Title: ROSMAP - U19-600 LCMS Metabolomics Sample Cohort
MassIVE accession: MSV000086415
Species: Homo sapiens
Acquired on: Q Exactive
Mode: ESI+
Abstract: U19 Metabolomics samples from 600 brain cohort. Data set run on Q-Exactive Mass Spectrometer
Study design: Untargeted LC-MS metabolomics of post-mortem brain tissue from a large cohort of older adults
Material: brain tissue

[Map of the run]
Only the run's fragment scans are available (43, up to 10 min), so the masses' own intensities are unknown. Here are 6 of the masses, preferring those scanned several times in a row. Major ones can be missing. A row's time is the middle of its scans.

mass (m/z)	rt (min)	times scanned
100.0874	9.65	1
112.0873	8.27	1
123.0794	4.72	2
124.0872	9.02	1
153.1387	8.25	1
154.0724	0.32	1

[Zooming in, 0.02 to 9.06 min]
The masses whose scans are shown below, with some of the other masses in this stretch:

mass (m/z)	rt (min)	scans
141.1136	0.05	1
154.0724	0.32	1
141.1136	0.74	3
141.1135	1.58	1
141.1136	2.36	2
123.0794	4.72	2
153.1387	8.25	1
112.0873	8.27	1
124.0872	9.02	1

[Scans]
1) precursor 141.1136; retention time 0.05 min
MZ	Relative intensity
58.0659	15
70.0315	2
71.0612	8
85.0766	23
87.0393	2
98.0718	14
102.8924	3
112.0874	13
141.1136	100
[M+H]+ of C6H12N4. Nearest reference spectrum Methenamine, C1N2CN3CN1CN(C2)C3; the fit is partial, so an isomer is as likely.
Annotated peaks: 141.1136: C6H13N4+ precursor | 112.0874: C5H10N3+ | 98.0718: C4H8N3+ | 85.0766: C4H9N2+ | 71.0612: C3H7N2+ | 58.0659: C3H8N+

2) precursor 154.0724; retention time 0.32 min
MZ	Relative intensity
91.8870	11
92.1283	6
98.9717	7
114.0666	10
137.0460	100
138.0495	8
C5H8N5O+; most likely C5H7N5O as [M+H]+. No structure assigned. Confidence 0.99.
Chance of each structure for C5H7N5O [M+H]+: Hydracarbazine, NNc1ccc(C(N)=O)nn1: 0.50 | 6-amino-3-methyl-1,2,4-triazine-5-carboxamide, Cc1nnc(N)c(C(N)=O)n1: 0.03 | other: 0.47
Annotated peaks: 137.0460: C5H5N4O+ | 114.0666: C4H8N3O+

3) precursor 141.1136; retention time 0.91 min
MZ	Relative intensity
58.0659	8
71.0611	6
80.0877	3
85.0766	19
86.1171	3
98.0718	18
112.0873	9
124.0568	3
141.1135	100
[M+H]+ of C6H12N4. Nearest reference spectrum Methenamine, C1N2CN3CN1CN(C2)C3; the fit is partial, so an isomer is as likely.
Annotated peaks: 141.1135: C6H13N4+ precursor | 112.0873: C5H10N3+ | 98.0718: C4H8N3+ | 85.0766: C4H9N2+ | 71.0611: C3H7N2+ | 58.0659: C3H8N+

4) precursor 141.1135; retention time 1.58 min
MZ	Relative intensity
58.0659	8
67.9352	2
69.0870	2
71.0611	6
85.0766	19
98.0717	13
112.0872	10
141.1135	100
C6H12N4, seen as [M+H]+. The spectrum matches Methenamine, C1N2CN3CN1CN(C2)C3 (MSI level 2). Regioisomers cannot be ruled out by MS2.
Annotated peaks: 141.1135: C6H13N4+ precursor | 112.0872: C5H10N3+ | 98.0717: C4H8N3+ | 85.0766: C4H9N2+ | 71.0611: C3H7N2+ | 58.0659: C3H8N+

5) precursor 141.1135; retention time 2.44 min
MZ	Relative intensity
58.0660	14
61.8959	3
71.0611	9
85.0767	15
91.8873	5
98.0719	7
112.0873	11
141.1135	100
Composition C6H13N4+; not identified further. Confidence 1.00.
Annotated peaks: 141.1135: C6H13N4+ precursor | 112.0873: C5H10N3+ | 98.0719: C4H8N3+ | 85.0767: C4H9N2+ | 71.0611: C3H7N2+ | 58.0660: C3H8N+

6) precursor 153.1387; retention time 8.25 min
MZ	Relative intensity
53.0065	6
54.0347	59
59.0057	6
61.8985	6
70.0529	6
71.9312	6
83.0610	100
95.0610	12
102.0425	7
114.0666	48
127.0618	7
Composition C9H17N2+; not identified further. Confidence 0.98.
Annotated peaks: 95.0610: C5H7N2+ | 83.0610: C4H7N2+ | 54.0347: C3H4N+

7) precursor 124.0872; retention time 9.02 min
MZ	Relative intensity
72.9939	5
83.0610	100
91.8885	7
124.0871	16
Composition C6H10N3+; not identified further. Confidence 0.98.
Annotated peaks: 124.0871: C6H10N3+ precursor | 83.0610: C4H7N2+

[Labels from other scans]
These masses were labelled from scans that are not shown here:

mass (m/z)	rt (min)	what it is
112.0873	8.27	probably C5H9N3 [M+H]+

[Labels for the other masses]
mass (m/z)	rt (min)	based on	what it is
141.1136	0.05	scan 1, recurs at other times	tentatively Methenamine or an isomer, C6H12N4 [M+H]+, usually a lab contaminant (perhaps background, or a peak's tail)
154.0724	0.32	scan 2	probably C5H7N5O [M+H]+
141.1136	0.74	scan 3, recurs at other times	tentatively Methenamine or an isomer, C6H12N4 [M+H]+, usually a lab contaminant (perhaps background, or a peak's tail)
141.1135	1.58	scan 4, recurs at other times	putatively Methenamine, C6H12N4 [M+H]+, usually a lab contaminant (perhaps background, or a peak's tail)
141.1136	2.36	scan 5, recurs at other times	C6H13N4+ (perhaps background, or a peak's tail)
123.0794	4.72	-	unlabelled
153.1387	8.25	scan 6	C9H17N2+
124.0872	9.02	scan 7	C6H10N3+